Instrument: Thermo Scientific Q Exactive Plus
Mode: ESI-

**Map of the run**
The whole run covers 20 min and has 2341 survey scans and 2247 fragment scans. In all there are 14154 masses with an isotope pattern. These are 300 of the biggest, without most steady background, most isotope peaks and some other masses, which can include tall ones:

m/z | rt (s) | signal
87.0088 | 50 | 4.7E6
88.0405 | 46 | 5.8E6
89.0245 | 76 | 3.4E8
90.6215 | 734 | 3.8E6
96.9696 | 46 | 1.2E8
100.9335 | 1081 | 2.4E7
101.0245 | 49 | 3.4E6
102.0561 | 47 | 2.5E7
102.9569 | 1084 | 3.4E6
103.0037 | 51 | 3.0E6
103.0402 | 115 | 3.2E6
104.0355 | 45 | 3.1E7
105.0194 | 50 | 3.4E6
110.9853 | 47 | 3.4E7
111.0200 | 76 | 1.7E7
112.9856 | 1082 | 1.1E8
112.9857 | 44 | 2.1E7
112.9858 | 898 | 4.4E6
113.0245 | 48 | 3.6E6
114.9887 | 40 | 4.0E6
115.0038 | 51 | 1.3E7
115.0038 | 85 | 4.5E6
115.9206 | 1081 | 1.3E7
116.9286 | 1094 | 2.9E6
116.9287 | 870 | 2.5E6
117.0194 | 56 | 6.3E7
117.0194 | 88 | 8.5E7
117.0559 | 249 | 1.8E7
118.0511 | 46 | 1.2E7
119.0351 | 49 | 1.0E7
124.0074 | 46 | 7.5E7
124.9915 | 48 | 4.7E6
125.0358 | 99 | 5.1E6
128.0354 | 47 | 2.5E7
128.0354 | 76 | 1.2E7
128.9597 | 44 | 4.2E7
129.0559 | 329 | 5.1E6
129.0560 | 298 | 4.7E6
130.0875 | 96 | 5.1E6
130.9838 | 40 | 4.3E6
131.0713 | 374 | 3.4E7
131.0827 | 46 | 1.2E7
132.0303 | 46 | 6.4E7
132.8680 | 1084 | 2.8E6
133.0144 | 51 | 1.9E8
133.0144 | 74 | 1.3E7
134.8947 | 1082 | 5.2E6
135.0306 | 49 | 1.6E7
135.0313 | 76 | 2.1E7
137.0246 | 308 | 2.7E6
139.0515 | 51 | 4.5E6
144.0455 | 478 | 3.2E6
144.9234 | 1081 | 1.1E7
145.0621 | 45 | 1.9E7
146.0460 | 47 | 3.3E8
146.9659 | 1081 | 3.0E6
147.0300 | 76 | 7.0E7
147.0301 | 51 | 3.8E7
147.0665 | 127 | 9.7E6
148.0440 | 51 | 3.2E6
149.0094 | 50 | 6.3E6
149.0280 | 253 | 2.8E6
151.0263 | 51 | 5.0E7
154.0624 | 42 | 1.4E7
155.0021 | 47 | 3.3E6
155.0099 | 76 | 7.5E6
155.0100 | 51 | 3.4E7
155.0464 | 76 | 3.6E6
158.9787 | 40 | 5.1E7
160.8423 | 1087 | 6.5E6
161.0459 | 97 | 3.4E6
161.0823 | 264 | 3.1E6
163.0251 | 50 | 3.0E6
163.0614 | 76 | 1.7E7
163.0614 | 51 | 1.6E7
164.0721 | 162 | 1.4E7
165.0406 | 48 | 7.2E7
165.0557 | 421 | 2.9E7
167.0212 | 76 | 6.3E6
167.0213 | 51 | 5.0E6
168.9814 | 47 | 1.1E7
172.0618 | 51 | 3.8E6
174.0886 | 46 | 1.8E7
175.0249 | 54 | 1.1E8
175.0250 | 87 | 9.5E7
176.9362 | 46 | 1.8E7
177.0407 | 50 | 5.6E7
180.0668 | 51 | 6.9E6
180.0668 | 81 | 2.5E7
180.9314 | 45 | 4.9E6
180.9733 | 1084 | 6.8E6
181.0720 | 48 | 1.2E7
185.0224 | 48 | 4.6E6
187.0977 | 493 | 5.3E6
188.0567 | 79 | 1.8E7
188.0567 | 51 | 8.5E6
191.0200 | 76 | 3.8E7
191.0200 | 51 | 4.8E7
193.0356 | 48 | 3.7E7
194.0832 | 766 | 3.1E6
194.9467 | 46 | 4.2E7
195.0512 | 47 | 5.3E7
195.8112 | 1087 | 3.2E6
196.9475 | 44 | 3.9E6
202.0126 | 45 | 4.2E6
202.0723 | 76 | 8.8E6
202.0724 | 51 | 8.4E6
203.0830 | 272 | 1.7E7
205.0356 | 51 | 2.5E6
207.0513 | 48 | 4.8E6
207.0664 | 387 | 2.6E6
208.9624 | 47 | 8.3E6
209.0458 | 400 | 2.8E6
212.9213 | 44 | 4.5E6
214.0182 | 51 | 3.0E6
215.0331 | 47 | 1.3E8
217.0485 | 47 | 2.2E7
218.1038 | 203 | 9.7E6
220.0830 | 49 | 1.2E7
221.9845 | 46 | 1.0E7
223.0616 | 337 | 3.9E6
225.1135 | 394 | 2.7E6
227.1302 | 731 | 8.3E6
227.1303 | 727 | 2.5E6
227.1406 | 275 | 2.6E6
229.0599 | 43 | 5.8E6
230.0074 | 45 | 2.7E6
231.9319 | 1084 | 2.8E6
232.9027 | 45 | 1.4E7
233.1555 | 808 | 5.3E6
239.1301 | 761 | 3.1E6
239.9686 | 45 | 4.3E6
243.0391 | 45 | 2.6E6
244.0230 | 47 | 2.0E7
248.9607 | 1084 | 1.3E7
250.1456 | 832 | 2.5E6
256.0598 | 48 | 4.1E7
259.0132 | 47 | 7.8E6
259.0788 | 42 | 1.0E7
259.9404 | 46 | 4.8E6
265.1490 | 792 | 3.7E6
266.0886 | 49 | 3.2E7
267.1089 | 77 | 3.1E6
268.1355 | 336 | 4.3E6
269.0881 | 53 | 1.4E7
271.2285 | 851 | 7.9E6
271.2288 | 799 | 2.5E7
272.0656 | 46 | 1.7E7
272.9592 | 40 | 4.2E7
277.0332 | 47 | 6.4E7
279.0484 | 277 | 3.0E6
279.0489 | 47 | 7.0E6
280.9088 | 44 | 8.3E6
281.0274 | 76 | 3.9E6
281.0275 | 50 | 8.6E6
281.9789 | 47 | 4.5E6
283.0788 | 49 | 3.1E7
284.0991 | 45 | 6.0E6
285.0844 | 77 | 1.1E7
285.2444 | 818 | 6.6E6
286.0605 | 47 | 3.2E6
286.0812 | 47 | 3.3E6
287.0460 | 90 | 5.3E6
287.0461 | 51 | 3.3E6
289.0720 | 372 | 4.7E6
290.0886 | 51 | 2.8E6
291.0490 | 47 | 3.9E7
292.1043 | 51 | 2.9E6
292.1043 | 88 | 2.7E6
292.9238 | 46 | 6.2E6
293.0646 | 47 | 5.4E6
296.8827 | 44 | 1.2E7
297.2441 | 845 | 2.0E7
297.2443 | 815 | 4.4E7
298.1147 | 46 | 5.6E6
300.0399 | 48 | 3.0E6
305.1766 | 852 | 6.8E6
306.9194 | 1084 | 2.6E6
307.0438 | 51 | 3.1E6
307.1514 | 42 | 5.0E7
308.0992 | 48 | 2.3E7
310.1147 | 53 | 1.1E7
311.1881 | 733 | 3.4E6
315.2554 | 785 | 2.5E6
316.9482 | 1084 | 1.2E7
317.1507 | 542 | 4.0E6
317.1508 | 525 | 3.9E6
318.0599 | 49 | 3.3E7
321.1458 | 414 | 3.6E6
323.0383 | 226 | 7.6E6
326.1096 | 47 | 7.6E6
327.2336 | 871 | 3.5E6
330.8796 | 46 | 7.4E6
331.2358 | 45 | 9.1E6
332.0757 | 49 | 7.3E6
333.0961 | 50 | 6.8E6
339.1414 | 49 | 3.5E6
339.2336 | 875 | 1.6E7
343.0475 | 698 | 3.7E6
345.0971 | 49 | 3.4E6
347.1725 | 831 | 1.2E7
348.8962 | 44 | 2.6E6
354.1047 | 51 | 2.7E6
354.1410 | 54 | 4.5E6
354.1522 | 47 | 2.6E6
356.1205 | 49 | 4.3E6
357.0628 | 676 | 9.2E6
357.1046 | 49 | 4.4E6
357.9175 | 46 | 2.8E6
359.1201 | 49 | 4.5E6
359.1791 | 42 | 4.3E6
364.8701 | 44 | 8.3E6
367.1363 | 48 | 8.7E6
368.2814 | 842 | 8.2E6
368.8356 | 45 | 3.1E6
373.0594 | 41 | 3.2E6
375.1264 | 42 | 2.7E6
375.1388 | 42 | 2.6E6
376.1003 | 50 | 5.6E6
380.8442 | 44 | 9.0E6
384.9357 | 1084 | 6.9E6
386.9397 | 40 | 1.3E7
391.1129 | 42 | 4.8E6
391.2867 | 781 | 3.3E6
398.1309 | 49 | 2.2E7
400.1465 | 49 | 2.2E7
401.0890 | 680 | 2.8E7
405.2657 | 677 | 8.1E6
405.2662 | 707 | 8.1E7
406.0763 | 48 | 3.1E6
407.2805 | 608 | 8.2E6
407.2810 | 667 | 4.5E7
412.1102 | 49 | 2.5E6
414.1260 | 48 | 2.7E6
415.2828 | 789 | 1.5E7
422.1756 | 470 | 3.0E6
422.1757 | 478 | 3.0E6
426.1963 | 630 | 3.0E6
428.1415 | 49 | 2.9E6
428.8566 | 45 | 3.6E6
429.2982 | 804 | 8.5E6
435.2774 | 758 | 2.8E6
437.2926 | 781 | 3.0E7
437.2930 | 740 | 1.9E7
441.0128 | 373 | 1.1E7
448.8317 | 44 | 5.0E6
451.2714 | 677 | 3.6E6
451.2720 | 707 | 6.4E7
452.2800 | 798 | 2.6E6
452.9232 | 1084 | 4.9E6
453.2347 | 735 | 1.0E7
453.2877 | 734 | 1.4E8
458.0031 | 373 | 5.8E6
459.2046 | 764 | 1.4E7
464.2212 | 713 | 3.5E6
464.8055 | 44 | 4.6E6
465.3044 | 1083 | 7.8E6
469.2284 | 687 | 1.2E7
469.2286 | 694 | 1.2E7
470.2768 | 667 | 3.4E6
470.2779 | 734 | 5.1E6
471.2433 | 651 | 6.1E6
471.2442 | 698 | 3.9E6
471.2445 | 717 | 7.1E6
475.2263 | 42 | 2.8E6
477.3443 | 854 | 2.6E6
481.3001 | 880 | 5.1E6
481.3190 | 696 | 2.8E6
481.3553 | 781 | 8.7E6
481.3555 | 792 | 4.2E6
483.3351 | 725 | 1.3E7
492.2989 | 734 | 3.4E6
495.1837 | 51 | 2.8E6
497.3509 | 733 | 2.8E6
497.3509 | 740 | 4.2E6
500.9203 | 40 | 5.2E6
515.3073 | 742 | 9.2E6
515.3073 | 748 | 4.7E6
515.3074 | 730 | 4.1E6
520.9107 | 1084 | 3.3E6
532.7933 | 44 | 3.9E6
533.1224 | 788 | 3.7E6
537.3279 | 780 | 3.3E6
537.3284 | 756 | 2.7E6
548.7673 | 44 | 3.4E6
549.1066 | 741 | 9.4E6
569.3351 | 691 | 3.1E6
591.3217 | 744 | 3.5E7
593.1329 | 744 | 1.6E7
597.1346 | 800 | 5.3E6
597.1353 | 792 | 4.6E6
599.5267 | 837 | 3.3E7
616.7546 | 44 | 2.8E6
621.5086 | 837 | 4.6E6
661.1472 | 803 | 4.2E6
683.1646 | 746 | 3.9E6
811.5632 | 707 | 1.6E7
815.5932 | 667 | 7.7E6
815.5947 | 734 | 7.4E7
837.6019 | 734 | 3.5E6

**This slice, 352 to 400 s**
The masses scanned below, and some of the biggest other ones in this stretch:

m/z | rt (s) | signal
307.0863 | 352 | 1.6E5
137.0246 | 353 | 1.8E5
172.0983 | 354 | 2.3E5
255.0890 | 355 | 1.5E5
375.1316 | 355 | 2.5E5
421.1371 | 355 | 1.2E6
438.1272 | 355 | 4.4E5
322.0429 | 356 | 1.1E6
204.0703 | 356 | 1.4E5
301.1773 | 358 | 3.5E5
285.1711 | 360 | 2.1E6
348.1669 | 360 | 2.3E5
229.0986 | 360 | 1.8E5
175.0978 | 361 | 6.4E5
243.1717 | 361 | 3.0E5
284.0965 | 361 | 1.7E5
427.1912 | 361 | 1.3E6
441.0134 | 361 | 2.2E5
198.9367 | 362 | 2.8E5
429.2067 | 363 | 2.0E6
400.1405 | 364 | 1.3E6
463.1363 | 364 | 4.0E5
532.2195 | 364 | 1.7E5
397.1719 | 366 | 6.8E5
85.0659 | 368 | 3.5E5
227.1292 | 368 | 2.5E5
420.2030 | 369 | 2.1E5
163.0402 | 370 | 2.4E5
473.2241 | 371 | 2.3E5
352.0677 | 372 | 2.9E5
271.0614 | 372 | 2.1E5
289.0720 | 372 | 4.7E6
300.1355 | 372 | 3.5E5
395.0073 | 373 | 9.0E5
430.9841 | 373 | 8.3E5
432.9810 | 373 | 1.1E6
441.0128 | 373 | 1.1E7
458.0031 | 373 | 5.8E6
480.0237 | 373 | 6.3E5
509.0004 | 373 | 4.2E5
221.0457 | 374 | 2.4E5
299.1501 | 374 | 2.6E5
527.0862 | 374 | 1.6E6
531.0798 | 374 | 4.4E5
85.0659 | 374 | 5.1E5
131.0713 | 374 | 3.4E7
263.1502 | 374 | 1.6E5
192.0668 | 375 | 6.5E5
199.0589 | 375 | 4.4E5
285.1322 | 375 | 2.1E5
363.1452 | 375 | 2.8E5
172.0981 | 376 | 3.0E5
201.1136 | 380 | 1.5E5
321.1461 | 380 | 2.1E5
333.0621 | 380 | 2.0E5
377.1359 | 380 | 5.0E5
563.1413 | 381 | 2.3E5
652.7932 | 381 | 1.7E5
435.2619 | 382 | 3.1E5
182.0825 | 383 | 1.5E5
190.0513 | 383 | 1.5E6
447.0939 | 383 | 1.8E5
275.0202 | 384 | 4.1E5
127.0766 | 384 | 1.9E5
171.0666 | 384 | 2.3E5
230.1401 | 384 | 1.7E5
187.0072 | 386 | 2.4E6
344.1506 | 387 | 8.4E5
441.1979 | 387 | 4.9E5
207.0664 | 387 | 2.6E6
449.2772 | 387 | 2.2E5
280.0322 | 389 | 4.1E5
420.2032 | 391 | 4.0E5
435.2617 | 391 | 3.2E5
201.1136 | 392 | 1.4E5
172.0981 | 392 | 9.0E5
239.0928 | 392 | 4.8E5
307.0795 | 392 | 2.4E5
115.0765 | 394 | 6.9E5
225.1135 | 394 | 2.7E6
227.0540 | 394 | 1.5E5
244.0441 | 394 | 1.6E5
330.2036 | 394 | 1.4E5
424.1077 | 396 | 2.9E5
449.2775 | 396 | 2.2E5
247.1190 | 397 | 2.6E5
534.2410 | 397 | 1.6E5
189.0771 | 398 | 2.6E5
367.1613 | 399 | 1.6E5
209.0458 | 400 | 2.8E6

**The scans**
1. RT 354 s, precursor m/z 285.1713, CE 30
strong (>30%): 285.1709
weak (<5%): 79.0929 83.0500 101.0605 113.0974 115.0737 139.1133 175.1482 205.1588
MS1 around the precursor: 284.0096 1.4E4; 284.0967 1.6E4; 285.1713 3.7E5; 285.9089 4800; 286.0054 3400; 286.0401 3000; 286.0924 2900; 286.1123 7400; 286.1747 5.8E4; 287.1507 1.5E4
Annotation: The ion is C15H25O5-. Confidence 0.93.
Annotated peaks:
- 285.1709: precursor
- 139.1133: C9H15O- loss of C6H10O4
- 113.0974: C7H13O- loss of C8H12O4
- 101.0605: C5H9O2- loss of C10H16O3
- 83.0500: C5H7O-

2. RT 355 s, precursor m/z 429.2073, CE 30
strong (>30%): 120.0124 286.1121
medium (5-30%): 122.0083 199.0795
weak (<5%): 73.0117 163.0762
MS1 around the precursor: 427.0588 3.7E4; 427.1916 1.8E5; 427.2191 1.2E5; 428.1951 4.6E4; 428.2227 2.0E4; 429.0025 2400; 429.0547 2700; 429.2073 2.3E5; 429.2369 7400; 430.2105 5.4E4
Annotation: Ranked ion formulas (unconfirmed): C20H33N2O6S-, score 0.56. Top candidate: [M-H]- of C20H34N2O6S. If C20H33N2O6S-: peaks explained: 286.1121 C13H20NO4S-, 199.0795 C10H15O2S-, 120.0124 C3H6NO2S-. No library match.

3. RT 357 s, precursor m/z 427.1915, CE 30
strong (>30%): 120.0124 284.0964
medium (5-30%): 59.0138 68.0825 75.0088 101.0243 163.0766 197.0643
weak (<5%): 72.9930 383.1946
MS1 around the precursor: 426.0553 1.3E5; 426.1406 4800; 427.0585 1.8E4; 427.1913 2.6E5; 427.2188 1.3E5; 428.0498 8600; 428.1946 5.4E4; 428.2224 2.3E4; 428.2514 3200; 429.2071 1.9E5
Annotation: Ranked ion formulas (unconfirmed): C20H31N2O6S-, score 0.82. Top candidate: [M-H]- of C20H32N2O6S. If C20H31N2O6S-: assigned ions: 284.0964 C13H18NO4S-, 197.0643 C10H13O2S-, 163.0766 C10H11O2-, 120.0124 C3H6NO2S-, 101.0243 C4H5O3-, 75.0088 C2H3O3-, 72.9930 C2HO3-, 59.0138 C2H3O2-. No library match.

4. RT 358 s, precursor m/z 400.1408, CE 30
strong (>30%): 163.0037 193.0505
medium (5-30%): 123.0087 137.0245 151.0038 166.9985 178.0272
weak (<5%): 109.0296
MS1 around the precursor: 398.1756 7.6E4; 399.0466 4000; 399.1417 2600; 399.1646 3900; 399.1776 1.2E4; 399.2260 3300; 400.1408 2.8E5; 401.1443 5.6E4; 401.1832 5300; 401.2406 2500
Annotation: Formula only (level 4): C21H23NO7, [M-H]-.
Annotated peaks:
- 193.0505: C10H9O4-
- 137.0245: C7H5O3-

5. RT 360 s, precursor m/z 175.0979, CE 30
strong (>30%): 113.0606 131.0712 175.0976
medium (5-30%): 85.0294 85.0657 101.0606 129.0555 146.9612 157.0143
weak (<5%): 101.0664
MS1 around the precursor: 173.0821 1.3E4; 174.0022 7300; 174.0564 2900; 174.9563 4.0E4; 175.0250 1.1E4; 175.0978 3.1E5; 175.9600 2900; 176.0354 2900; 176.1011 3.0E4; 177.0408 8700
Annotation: The ion is C8H15O4-. Confidence 1.00.
Annotated peaks:
- 175.0976: precursor
- 131.0712: C6H11O3- loss of C2H4O
- 129.0555: C6H9O3- loss of C2H6O
- 113.0606: C6H9O2- loss of C2H6O2
- 101.0606: C5H9O2- loss of C3H6O2
- 85.0657: C5H9O- loss of C3H6O3
- 85.0294: C4H5O2- loss of C4H10O2

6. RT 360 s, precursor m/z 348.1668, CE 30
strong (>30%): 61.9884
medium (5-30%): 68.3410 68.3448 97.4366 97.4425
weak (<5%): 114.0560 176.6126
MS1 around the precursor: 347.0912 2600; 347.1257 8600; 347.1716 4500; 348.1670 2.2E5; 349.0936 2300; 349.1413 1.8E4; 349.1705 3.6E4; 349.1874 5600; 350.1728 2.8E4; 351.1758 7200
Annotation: The ion is C15H26NO8-. This scan alone may not settle the call. Confidence 0.92.
Annotated peaks:
- 114.0560: C5H8NO2-

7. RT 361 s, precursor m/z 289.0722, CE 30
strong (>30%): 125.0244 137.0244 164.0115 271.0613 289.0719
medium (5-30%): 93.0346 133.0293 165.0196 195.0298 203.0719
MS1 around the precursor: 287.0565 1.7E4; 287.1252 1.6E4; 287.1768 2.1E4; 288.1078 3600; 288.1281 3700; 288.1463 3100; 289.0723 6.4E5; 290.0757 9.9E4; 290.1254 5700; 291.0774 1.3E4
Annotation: Ion C15H13O6-, likely [M-H]- of C15H14O6; structure open. Confidence 0.99.
Candidates for C15H14O6 [M-H]-, with the chance of each:
- 6% 2-(4-hydroxyphenyl)-2,4-dihydrochromene-3,3,5,7-tetrol, Oc1ccc(C2Oc3cc(O)cc(O)c3CC2(O)O)cc1
- 5% Oc1ccc(C2(O)Oc3cc(O)cc(O)c3CC2O)cc1 (in silico)
- 5% Leucopelargonidin, Oc1ccc(C2Oc3cc(O)cc(O)c3C(O)C2O)cc1
- 3% 3-(4-hydroxyphenyl)-2,4-dihydrochromene-2,3,5,7-tetrol, Oc1ccc(C2(O)Cc3c(O)cc(O)cc3OC2O)cc1
- 81% not listed
Annotated peaks:
- 289.0719: precursor
- 271.0613: C15H11O5- loss of H2O
- 203.0719: C12H11O3- loss of C3H2O3
- 195.0298: C9H7O5- loss of C6H6O
- 165.0196: C8H5O4- loss of C7H8O2
- 137.0244: C7H5O3- loss of C8H8O3
- 133.0293: C8H5O2- loss of C7H8O4
- 125.0244: C6H5O3- loss of C9H8O3
- 93.0346: C6H5O- loss of C9H8O5

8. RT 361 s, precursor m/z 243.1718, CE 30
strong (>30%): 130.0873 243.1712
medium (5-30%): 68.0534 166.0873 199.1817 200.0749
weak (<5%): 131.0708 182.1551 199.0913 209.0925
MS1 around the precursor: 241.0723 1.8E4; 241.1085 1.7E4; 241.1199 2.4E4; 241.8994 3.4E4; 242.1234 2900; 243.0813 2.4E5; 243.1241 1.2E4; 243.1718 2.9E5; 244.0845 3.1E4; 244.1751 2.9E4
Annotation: Ion C12H23N2O3-, likely [M-H]- of C12H24N2O3; structure open. Confidence 0.97.
Candidates for C12H24N2O3 [M-H]-, with the chance of each:
- 7% H-Leu-Ile-OH, CCC(C)C(NC(=O)C(N)CC(C)C)C(=O)O
- 4% Leucylleucine, CC(C)CC(N)C(=O)NC(CC(C)C)C(=O)O
- 89% not listed
Annotated peaks:
- 243.1712: precursor
- 199.1817: C11H23N2O- loss of CO2
- 182.1551: C11H20NO- loss of CH3NO2
- 166.0873: C9H12NO2-
- 131.0708: C6H11O3- loss of C6H12N2
- 130.0873: C6H12NO2- loss of C6H11NO

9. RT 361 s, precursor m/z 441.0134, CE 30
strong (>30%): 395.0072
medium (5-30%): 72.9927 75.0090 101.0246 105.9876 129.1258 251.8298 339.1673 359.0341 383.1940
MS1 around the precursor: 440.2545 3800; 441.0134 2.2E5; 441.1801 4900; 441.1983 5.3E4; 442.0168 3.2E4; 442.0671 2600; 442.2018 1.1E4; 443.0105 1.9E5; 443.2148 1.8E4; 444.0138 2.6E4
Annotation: The ion is C13H20Cl3O10-. Confidence 0.98. Likely class: Organooxygen compounds.
Annotated peaks:
- 395.0072: C12H18Cl3O8- loss of CH2O2
- 101.0246: C4H5O3-
- 75.0090: C2H3O3-
- 72.9927: C2HO3-

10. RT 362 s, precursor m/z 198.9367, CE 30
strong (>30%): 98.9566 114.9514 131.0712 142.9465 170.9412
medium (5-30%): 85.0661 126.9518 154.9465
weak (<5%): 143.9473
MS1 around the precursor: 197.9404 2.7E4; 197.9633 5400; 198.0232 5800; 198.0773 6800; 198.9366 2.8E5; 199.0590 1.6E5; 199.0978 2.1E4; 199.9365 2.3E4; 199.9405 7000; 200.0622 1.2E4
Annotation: Likely inorganic or metal-containing ion. Confidence 0.80.

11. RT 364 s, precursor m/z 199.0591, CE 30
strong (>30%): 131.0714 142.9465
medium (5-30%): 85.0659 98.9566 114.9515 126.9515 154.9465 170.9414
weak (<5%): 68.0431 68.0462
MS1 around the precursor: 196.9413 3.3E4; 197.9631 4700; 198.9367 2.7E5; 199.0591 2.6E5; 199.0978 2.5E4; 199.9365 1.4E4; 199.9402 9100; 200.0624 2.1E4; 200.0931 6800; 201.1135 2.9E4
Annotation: The ion is C7H12NaO5-. This ion alone may not settle the call. Much of the strong signal is not assigned to this ion. The spectrum may be mixed.

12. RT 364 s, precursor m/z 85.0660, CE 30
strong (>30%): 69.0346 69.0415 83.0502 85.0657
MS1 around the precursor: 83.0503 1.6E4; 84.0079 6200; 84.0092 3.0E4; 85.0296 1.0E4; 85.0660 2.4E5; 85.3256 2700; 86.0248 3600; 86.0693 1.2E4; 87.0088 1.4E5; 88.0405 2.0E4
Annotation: Ion C5H9O-, likely [M-H]- of C5H10O; structure open.

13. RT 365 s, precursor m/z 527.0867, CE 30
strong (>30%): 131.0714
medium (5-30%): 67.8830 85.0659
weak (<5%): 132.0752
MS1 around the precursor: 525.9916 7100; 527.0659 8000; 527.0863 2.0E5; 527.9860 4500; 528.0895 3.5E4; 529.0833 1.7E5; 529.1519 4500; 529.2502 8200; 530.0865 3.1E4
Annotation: No confident formula. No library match.

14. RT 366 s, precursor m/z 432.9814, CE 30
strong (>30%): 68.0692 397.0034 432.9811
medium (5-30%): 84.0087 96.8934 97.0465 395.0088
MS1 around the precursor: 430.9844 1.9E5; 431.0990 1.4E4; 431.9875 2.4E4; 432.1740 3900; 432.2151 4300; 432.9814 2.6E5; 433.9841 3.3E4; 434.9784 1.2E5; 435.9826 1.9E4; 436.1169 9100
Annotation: Losses from the precursor: HCl to 397.0034. No confident formula. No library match.

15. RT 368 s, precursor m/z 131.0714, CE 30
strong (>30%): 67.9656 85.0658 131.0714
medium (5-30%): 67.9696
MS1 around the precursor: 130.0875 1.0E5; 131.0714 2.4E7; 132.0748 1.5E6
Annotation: The ion is C6H11O3-.

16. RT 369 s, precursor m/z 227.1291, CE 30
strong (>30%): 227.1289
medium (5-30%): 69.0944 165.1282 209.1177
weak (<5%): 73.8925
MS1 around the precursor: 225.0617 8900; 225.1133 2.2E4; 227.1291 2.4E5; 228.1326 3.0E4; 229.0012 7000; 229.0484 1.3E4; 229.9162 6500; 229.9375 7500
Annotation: Ion C12H19O4-, likely [M-H]- of C12H20O4; structure open. Confidence 0.70.
Candidates for C12H20O4 [M-H]-, with the chance of each:
- 26% CC12CCCC(O)C1(O)CC(C(=O)O)CC2
- 6% 7-(4-hydroxy-2-oxocyclopentyl)heptanoic acid, O=C(O)CCCCCCC1CC(O)CC1=O
- 68% not listed
Annotated peaks:
- 227.1289: precursor
- 209.1177: C12H17O3- loss of H2O
- 165.1282: C11H17O- loss of CH2O3

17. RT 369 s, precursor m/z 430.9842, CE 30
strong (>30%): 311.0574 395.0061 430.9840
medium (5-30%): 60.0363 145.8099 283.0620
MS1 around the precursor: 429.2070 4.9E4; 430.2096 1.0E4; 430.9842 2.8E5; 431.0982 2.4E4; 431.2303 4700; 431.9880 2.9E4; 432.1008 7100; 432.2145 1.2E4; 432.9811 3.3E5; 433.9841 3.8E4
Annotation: Tentatively Sucralose, OCC1OC(OC2(CCl)OC(CCl)C(O)C2O)C(O)C(O)C1Cl or a related isomer (C12H19Cl3O8, [M+Cl]-). This ion alone may not settle the call. Confidence 0.58.
Annotated peaks:
- 430.9840: precursor
- 395.0061: C12H18Cl3O8- loss of HCl

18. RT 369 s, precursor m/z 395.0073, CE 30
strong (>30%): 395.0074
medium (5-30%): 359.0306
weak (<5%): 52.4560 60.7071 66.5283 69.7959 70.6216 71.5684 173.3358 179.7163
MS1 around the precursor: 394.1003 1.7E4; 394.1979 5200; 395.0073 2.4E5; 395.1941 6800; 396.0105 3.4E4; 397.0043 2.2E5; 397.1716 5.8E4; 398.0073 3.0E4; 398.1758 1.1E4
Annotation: Comes out with scan 17, and the two masses fit one molecule, C12H19Cl3O8, as [M+Cl]- there and [M-H]- here. Tentatively Sucralose, OCC1OC(OC2(CCl)OC(CCl)C(O)C2O)C(O)C(O)C1Cl or a related isomer (C12H19Cl3O8, [M-H]-). This scan alone may not settle the call. Confidence 0.61.
Annotated peaks:
- 395.0074: precursor
- 359.0306: C12H17Cl2O8- loss of HCl

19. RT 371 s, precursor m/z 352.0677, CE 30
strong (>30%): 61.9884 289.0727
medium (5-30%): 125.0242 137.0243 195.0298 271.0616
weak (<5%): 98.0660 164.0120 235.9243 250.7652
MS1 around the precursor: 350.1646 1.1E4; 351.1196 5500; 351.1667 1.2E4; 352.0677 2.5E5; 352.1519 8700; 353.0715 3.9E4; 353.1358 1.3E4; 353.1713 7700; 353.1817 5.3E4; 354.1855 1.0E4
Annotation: Comes out with scan 7, and together they fit one molecule, C15H14O6, as [M-H]- there and [M+NO3]- here. So this ion is probably C15H14NO9-.
Annotated peaks:
- 195.0298: C9H7O5- loss of C6H7NO4
- 137.0243: C7H5O3-
- 125.0242: C6H5O3-

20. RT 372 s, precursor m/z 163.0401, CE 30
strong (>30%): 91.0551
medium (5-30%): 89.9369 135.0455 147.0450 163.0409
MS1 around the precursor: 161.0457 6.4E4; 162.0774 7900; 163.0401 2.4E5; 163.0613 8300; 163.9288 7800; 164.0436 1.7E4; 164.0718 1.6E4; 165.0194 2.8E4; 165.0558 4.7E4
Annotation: Ion C9H7O3-, likely [M-H]- of C9H8O3; structure open. Confidence 0.98.
Candidates for C9H8O3 [M-H]-, with the chance of each:
- 25% Phenylpyruvic acid, O=C(O)C(=O)Cc1ccccc1
- 4% hydroxy cinnamate, O=C(C=Cc1ccccc1)OO
- 71% not listed
Annotated peaks:
- 163.0409: precursor
- 135.0455: C8H7O2- loss of CO
- 91.0551: C7H7- loss of C2O3

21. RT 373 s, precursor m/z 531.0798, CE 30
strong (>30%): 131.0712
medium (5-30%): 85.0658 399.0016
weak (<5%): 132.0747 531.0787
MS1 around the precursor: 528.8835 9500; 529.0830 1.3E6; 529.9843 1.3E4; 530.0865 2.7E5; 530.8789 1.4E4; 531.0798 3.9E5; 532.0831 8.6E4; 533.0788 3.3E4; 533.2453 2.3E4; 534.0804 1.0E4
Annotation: No confident formula. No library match.

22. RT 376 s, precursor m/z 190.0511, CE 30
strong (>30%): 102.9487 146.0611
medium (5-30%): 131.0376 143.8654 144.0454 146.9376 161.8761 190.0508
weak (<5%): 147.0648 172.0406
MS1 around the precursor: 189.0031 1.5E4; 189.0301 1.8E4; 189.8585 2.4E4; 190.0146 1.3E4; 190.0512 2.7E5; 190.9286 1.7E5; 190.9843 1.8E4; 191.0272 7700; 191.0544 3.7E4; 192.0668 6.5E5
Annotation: The ion is C10H8NO3-. Confidence 1.00.
Annotated peaks:
- 190.0508: precursor
- 172.0406: C10H6NO2- loss of H2O
- 146.0611: C9H8NO- loss of CO2
- 144.0454: C9H6NO- loss of CH2O2

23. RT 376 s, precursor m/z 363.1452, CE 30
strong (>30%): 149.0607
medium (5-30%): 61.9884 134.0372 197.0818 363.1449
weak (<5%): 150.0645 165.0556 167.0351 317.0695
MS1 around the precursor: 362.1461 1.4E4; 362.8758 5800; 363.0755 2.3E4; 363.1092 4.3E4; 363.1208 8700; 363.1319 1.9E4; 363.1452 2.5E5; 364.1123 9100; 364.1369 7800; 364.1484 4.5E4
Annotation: Ion formula probably C19H23O7-. Confidence 0.74.
Candidates for C19H24O7 [M-H]-, with the chance of each:
- 20% 6alpha-hydroxyeurycomalactone, CC1=CC(=O)C(O)C2(C)C1C(O)C(=O)C1(C)C3C(=O)OC(C3C)C(O)C12
- 80% not listed
Annotated peaks:
- 363.1449: precursor
- 197.0818: C10H13O4- loss of C9H10O3
- 165.0556: C9H9O3- loss of C10H14O4
- 149.0607: C9H9O2-
- 134.0372: C8H6O2-•

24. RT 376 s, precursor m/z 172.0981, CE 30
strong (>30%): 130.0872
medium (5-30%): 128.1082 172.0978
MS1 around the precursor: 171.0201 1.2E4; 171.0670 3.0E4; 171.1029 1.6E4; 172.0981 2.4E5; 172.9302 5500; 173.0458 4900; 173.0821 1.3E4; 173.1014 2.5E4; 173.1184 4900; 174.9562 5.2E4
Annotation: Ion C8H14NO3-, likely [M-H]- of C8H15NO3; structure open. Confidence 0.99.
Candidates for C8H15NO3 [M-H]-, with the chance of each:
- 31% N-acetyl-l-leucine, CC(=O)NC(CC(C)C)C(=O)O
- 7% N-Acetyl-allo-isoleucine, CCC(C)C(NC(C)=O)C(=O)O
- 4% N-acetyl-d-norleucine, CCCCC(NC(C)=O)C(=O)O
- 58% not listed
Annotated peaks:
- 172.0978: precursor
- 130.0872: C6H12NO2- loss of C2H2O
- 128.1082: C7H14NO- loss of CO2

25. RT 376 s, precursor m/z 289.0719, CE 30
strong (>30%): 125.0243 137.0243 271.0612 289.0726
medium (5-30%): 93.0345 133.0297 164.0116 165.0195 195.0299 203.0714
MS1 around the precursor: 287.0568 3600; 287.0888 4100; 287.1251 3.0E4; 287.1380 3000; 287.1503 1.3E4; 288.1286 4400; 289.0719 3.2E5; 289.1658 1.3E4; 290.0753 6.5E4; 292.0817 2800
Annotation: Ion C15H13O6-, likely [M-H]- of C15H14O6; structure open. Confidence 0.99.
Candidates for C15H14O6 [M-H]-, with the chance of each:
- 6% 2-(4-hydroxyphenyl)-2,4-dihydrochromene-3,3,5,7-tetrol, Oc1ccc(C2Oc3cc(O)cc(O)c3CC2(O)O)cc1
- 5% Oc1ccc(C2(O)Oc3cc(O)cc(O)c3CC2O)cc1 (in silico)
- 5% Leucopelargonidin, Oc1ccc(C2Oc3cc(O)cc(O)c3C(O)C2O)cc1
- 3% 3-(4-hydroxyphenyl)-2,4-dihydrochromene-2,3,5,7-tetrol, Oc1ccc(C2(O)Cc3c(O)cc(O)cc3OC2O)cc1
- 81% not listed
Annotated peaks:
- 289.0726: precursor
- 271.0612: C15H11O5- loss of H2O
- 203.0714: C12H11O3- loss of C3H2O3
- 195.0299: C9H7O5- loss of C6H6O
- 165.0195: C8H5O4- loss of C7H8O2
- 137.0243: C7H5O3- loss of C8H8O3
- 133.0297: C8H5O2- loss of C7H8O4
- 125.0243: C6H5O3- loss of C9H8O3
- 93.0345: C6H5O- loss of C9H8O5

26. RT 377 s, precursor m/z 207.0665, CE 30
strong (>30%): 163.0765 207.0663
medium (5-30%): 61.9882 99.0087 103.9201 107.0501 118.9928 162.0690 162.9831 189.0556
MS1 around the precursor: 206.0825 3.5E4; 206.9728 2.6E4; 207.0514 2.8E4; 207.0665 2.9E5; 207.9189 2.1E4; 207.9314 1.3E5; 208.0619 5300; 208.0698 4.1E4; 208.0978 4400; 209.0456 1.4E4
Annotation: Ion C11H11O4-, likely [M-H]- of C11H12O4; structure open. Confidence 0.99.
Annotated peaks:
- 207.0663: precursor
- 189.0556: C11H9O3- loss of H2O
- 163.0765: C10H11O2- loss of CO2
- 107.0501: C7H7O- loss of C4H4O3
- 99.0087: C4H3O3- loss of C7H8O

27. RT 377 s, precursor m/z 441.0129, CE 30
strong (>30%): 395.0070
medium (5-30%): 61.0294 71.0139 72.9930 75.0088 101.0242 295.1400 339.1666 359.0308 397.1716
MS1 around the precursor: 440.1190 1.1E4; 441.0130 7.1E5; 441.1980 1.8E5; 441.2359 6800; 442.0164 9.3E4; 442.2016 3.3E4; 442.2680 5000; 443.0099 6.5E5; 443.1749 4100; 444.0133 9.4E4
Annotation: Elutes with scan 17, and the two masses fit one molecule, C12H19Cl3O8, as [M+Cl]- there and [M+HCOO]- here. That would make the ion C13H20Cl3O10-.
Annotated peaks:
- 395.0070: C12H18Cl3O8- loss of CH2O2
- 359.0308: C12H17Cl2O8- loss of CH3ClO2
- 101.0242: C4H5O3-
- 75.0088: C2H3O3-
- 72.9930: C2HO3-
- 71.0139: C3H3O2-
- 61.0294: C2H5O2-

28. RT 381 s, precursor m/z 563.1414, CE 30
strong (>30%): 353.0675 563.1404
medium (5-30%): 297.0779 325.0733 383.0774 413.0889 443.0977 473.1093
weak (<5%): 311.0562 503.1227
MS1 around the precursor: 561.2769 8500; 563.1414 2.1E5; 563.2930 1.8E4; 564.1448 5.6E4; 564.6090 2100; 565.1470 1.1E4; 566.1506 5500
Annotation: The ion is C26H27O14-. Confidence 1.00. Likely class: Flavonoids.
Annotated peaks:
- 563.1404: precursor
- 473.1093: C23H21O11- loss of C3H6O3
- 443.0977: C22H19O10- loss of C4H8O4
- 413.0889: C21H17O9- loss of C5H10O5
- 383.0774: C20H15O8- loss of C6H12O6
- 353.0675: C19H13O7-
- 311.0562: C17H11O6-
- 297.0779: C17H13O5-

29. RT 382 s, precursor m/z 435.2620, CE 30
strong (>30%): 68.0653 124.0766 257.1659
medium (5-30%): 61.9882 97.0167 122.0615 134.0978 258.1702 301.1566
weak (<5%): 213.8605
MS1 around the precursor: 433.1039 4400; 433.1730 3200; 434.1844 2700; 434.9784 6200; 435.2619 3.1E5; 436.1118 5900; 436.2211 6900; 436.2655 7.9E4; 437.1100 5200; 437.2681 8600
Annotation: No confident formula. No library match.

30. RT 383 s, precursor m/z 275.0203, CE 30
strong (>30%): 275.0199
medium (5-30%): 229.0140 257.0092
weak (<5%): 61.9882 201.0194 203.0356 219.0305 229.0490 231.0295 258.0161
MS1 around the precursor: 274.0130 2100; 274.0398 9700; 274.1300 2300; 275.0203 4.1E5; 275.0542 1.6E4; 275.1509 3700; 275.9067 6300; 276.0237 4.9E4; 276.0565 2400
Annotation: The ion is C13H7O7-. Confidence 1.00.
Annotated peaks:
- 275.0199: precursor
- 231.0295: C12H7O5- loss of CO2
- 219.0305: C11H7O5- loss of C2O2
- 203.0356: C11H7O4- loss of C2O3

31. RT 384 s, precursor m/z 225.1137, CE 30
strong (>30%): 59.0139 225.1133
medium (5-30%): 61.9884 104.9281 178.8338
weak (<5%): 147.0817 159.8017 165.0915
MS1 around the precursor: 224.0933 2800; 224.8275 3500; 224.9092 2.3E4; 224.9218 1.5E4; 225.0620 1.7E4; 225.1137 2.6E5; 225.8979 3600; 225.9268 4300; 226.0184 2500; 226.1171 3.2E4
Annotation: The ion is C12H17O4-. Confidence 0.98.
Candidates for C12H18O4 [M-H]-, with the chance of each:
- 10% 12-hydroxyjasmonic acid, O=C(O)CC1CCC(=O)C1CC=CCCO
- 4% 4'-hydroxyjasmonic acid, CC(O)C=CCC1C(=O)CCC1CC(=O)O
- 3% 2-(2,5-dihydroxy-2-adamantyl)acetic acid, O=C(O)CC1(O)C2CC3CC1CC(O)(C3)C2
- 83% not listed
Annotated peaks:
- 225.1133: precursor
- 165.0915: C10H13O2- loss of C2H4O2
- 147.0817: C10H11O- loss of C2H6O3
- 59.0139: C2H3O2- loss of C10H14O2

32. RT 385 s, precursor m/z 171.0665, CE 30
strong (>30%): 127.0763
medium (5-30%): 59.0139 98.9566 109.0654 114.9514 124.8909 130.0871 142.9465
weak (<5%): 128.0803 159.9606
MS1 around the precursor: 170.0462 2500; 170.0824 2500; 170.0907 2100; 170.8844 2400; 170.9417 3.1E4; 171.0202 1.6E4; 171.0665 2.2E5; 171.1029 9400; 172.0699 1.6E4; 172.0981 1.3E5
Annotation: The ion is C8H11O4-. This ion alone may not settle the call. Confidence 0.96.
Annotated peaks:
- 127.0763: C7H11O2- loss of CO2
- 109.0654: C7H9O- loss of CH2O3
- 59.0139: C2H3O2- loss of C6H8O2

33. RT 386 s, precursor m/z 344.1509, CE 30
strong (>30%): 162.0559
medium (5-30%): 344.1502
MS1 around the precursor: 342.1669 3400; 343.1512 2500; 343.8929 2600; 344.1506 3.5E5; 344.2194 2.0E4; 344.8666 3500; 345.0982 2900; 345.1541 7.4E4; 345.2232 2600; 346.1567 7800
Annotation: Tentatively Tretoquinol, COc1cc(CC2NCCc3cc(O)c(O)cc32)cc(OC)c1OC (C19H23NO5, [M-H]-). Confidence 0.60.
Candidates for C19H23NO5 [M-H]-, with the chance of each:
- 60% Tretoquinol, COc1cc(CC2NCCc3cc(O)c(O)cc32)cc(OC)c1OC
- 6% COc1cc(CC2NCCc3c(O)cc(O)cc32)cc(OC)c1OC
- 34% not listed
Annotated peaks:
- 344.1502: precursor
- 162.0559: C9H8NO2- loss of C10H14O3

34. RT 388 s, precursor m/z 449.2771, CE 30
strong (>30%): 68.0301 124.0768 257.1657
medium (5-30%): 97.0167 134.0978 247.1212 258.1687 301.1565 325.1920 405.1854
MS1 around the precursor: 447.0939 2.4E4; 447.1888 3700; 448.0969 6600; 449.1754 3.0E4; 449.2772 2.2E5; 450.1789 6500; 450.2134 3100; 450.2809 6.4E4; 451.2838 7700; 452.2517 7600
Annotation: No confident formula. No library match.

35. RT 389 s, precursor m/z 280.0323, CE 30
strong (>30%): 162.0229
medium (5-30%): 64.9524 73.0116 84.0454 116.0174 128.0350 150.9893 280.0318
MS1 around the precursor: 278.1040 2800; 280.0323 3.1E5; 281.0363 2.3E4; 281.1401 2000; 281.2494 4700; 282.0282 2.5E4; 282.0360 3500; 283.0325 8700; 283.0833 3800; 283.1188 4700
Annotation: Ion C9H14NO5S2-, likely [M-H]- of C9H15NO5S2; structure open. Confidence 0.85. Likely class: Carboxylic acids and derivatives.
Candidates for C9H15NO5S2 [M-H]-, with the chance of each:
- 31% COC(=O)CCSSCC(NC(C)=O)C(=O)O
- 69% not listed
Annotated peaks:
- 280.0318: precursor
- 162.0229: C5H8NO3S- loss of C4H6O2S
- 150.9893: C4H7O2S2- loss of C5H7NO3
- 128.0350: C5H6NO3- loss of C4H8O2S2
- 116.0174: C4H6NOS- loss of C5H8O4S
- 84.0454: C4H6NO- loss of C5H8O4S2
- 73.0116: C3H5S-
- 64.9524: HS2-

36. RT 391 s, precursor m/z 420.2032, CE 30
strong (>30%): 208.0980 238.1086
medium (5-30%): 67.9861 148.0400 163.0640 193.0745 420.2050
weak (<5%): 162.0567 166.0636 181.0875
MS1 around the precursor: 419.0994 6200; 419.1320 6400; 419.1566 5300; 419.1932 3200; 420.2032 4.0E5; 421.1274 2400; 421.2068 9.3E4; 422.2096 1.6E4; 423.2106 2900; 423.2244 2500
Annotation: Ion formula probably C22H30NO7-. Confidence 0.61.
Annotated peaks:
- 420.2050: precursor
- 238.1086: C12H16NO4- loss of C10H14O3
- 208.0980: C11H14NO3-
- 193.0745: C10H11NO3-•
- 163.0640: C9H9NO2-•
- 148.0400: C8H6NO2-

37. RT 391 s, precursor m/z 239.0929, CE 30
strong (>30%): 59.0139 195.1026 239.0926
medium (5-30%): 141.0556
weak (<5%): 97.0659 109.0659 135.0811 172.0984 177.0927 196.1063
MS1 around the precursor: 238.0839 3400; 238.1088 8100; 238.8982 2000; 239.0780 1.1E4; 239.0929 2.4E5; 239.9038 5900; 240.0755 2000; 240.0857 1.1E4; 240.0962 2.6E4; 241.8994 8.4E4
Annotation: Ion C12H15O5-, likely [M-H]- of C12H16O5; structure open. Confidence 0.99.
Candidates for C12H16O5 [M-H]-, with the chance of each:
- 12% O=C(O)CC=CCC1C(=O)CCC1CC(=O)O (in silico)
- 7% 2-carboxyethyl-5-furanpentanoic acid, O=C(O)CCCCc1ccc(CCC(=O)O)o1
- 7% O=C(O)CC1CCC2OC3CC2(CCC3=O)O1
- 5% O=C(O)CC1CCC2OC3CC2(CC2OC23)O1
- 3% 3-methyl-5-carboxypropyl-2-furanpropanoic acid, Cc1cc(CCCC(=O)O)oc1CCC(=O)O
- 66% not listed
Annotated peaks:
- 239.0926: precursor
- 195.1026: C11H15O3- loss of CO2
- 177.0927: C11H13O2- loss of CH2O3
- 141.0556: C7H9O3- loss of C5H6O2
- 59.0139: C2H3O2- loss of C10H12O3

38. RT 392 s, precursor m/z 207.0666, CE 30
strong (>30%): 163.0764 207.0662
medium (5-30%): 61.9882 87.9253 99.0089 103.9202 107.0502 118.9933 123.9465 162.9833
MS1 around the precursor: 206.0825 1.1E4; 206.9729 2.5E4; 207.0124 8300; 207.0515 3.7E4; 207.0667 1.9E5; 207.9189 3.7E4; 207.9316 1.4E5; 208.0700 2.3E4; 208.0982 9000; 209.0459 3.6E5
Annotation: The ion is C11H11O4-. Confidence 1.00.
Annotated peaks:
- 207.0662: precursor
- 163.0764: C10H11O2- loss of CO2
- 107.0502: C7H7O- loss of C4H4O3
- 99.0089: C4H3O3- loss of C7H8O

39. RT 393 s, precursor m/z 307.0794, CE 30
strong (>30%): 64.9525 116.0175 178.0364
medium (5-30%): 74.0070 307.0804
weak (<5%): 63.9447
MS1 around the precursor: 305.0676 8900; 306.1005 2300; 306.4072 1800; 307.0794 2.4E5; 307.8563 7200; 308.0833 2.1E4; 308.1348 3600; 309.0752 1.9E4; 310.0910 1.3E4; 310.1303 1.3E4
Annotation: Comes out with scan 37, and the two masses fit one molecule, C12H16O5, as [M-H]- there and [M-H+HCOONa]- here. Without that clue: Losses from the precursor: C5H7NO3 to 178.0364. Ranked ion formulas (unconfirmed): C11H19N2O4S2-, score 0.89. Top candidate: [M-H]- of C11H20N2O4S2. If C11H19N2O4S2-: fragments: 178.0364 C6H12NOS2-, 116.0175 C4H6NOS-, 74.0070 C2H4NS-, 64.9525 HS2-. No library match.

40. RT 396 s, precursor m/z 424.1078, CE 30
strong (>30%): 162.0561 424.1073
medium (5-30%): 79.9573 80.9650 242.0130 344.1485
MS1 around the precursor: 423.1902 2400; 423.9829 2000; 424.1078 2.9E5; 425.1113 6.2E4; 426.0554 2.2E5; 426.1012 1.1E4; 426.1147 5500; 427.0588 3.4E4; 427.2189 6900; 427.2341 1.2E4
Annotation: Ion formula probably C19H22NO8S-. Confidence 0.74.
Candidates for C19H23NO8S [M-H]-, with the chance of each:
- 7% COc1cc(CC2NCCc3cc(O)c(OS(=O)(=O)O)cc32)cc(OC)c1OC (in silico)
- 4% COC(OC)c1ccc(C(OC)OC)c(NC(=O)c2ccccc2S(=O)(=O)O)c1
- 89% not listed
Annotated peaks:
- 424.1073: precursor
- 242.0130: C9H8NO5S- loss of C10H14O3
- 162.0561: C9H8NO2-
- 80.9650: HO3S-

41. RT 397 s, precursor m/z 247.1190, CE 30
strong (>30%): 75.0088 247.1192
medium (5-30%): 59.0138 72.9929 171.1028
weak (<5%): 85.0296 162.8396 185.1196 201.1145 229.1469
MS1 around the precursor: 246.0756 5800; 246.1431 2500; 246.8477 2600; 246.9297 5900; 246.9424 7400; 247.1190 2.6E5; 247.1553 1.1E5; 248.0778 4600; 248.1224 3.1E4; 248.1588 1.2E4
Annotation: The ion is C11H19O6-. Confidence 1.00.
Annotated peaks:
- 247.1192: precursor
- 171.1028: C9H15O3- loss of C2H4O3
- 85.0296: C4H5O2- loss of C7H14O4
- 75.0088: C2H3O3- loss of C9H16O3
- 72.9929: C2HO3- loss of C9H18O3
- 59.0138: C2H3O2- loss of C9H16O4

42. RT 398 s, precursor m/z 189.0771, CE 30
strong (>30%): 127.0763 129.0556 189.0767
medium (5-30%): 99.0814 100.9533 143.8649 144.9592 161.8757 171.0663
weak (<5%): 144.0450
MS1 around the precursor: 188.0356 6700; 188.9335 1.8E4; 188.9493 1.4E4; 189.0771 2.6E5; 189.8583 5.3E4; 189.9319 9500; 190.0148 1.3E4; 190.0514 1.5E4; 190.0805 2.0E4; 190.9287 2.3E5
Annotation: The ion is C8H13O5-. Confidence 1.00.
Annotated peaks:
- 189.0767: precursor
- 171.0663: C8H11O4- loss of H2O
- 129.0556: C6H9O3- loss of C2H4O2
- 127.0763: C7H11O2- loss of CH2O3
- 99.0814: C6H11O- loss of C2H2O4

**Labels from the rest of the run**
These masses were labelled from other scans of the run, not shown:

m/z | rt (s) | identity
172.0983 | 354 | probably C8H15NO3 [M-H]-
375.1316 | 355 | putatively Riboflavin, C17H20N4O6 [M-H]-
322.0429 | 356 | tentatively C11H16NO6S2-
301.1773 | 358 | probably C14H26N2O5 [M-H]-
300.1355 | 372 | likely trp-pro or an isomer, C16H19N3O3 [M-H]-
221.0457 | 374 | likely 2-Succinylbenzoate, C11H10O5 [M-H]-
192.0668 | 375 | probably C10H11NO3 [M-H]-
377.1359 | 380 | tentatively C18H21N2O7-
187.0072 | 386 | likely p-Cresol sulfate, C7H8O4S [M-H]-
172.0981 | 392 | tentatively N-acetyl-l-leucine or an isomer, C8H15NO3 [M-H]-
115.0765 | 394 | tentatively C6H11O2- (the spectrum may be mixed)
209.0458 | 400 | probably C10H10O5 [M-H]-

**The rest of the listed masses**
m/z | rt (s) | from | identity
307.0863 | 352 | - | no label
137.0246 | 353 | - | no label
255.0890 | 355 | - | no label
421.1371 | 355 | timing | probably [M+HCOO]- of the molecule that gives 375.1316 (putatively Riboflavin)
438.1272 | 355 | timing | probably [M+NO3]- of the molecule that gives 375.1316 (putatively Riboflavin)
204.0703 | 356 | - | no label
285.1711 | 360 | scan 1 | C15H25O5-
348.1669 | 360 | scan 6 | probably C15H26NO8-
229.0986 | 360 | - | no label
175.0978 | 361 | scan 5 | C8H15O4-
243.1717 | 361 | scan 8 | probably C12H24N2O3 [M-H]-
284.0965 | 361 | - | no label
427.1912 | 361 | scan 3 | no label
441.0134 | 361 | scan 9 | C13H20Cl3O10-
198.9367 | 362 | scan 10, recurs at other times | probably an inorganic or metal-containing ion (perhaps background, or a peak's tail)
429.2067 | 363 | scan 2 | no label
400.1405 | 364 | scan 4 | probably C21H23NO7 [M-H]-
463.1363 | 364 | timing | probably [M+NO3]- of the molecule that gives 400.1405 (C21H23NO7)
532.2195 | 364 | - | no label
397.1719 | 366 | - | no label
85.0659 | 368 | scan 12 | probably C5H10O [M-H]-
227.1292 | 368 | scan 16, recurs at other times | probably C12H20O4 [M-H]- (perhaps background, or a peak's tail)
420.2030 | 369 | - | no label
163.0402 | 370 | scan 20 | probably C9H8O3 [M-H]-
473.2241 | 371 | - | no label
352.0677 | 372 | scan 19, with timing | probably [M+NO3]- of the molecule that gives 289.0720 (C15H14O6)
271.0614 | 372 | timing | probably [M-H-H2O]- of the molecule that gives 289.0720 (C15H14O6)
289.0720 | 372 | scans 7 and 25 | probably C15H14O6 [M-H]-
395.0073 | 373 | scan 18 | tentatively Sucralose or an isomer, C12H19Cl3O8 [M-H]-
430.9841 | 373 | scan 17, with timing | probably [M+Cl]- of the molecule that gives 395.0073 (tentatively Sucralose or an isomer)
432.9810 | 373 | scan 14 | no label
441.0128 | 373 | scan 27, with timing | probably [M+HCOO]- of the molecule that gives 395.0073 (tentatively Sucralose or an isomer)
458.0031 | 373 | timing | probably [M+NO3]- of the molecule that gives 395.0073 (tentatively Sucralose or an isomer)
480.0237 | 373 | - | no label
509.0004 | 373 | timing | probably [M+CF3COO]- of the molecule that gives 395.0073 (tentatively Sucralose or an isomer)
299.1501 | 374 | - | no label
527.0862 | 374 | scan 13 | no label
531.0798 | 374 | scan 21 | no label
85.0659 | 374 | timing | probably an in-source fragment of the molecule that gives 131.0713 (C6H12O3)
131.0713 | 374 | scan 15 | probably C6H11O3-, which with 199.0589, 263.1502, 285.1322 and 85.0659 fits [M-H]- of C6H12O3
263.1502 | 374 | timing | probably [2M-H]- of the molecule that gives 131.0713 (C6H12O3)
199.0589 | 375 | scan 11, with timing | probably [M-H+HCOONa]- of the molecule that gives 131.0713 (C6H12O3)
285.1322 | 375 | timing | probably [2M+Na-2H]- of the molecule that gives 131.0713 (C6H12O3)
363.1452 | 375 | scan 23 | tentatively C19H23O7-
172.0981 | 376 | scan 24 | probably C8H15NO3 [M-H]-
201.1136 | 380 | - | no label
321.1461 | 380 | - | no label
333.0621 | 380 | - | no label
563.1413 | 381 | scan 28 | C26H27O14-
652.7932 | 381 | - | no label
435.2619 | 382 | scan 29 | no label
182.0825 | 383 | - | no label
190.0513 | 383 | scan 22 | C10H8NO3-
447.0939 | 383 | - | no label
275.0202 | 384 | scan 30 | C13H7O7-
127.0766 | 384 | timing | probably an in-source fragment of the molecule that gives 171.0666 (C8H11O4-)
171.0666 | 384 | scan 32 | probably C8H11O4-
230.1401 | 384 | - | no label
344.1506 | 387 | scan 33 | tentatively Tretoquinol, C19H23NO5 [M-H]-
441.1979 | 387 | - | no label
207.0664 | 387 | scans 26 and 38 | probably C11H12O4 [M-H]-
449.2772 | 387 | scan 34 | no label
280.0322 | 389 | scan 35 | probably C9H15NO5S2 [M-H]-
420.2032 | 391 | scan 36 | tentatively C22H30NO7-
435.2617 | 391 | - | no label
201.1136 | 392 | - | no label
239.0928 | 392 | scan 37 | probably C12H16O5 [M-H]-
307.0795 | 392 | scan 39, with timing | probably [M-H+HCOONa]- of the molecule that gives 239.0928 (C12H16O5)
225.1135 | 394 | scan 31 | C12H17O4-
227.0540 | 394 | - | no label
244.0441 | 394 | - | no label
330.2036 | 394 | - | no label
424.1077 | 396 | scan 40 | tentatively C19H22NO8S-
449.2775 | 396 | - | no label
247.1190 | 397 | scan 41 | C11H19O6-
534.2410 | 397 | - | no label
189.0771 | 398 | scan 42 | C8H13O5-
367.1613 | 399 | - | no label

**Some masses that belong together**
- At 355 s, 3 masses probably come from one molecule, putatively Riboflavin (C17H20N4O6): 375.1316 [M-H]-, 421.1371 [M+HCOO]- and 438.1272 [M+NO3]-.
- At 364 s, 2 masses probably come from one molecule, C21H23NO7: 400.1405 [M-H]- and 463.1363 [M+NO3]-.
- At 372 s, 3 masses probably come from one molecule, C15H14O6: 289.0720 [M-H]-, 352.0677 [M+NO3]- and 271.0614 [M-H-H2O]-.
- At 373 s, 5 masses probably come from one molecule, tentatively Sucralose or an isomer (C12H19Cl3O8): 395.0073 [M-H]-, 441.0128 [M+HCOO]-, 430.9841 [M+Cl]-, 458.0031 [M+NO3]- and 509.0004 [M+CF3COO]-.
- At 374 s, 5 masses probably come from one molecule, C6H12O3: 131.0713 [M-H]-, 199.0589 [M-H+HCOONa]-, 263.1502 [2M-H]-, 285.1322 [2M+Na-2H]- and 85.0659 fragment.
- At 392 s, 2 masses probably come from one molecule, C12H16O5: 239.0928 [M-H]- and 307.0795 [M-H+HCOONa]-.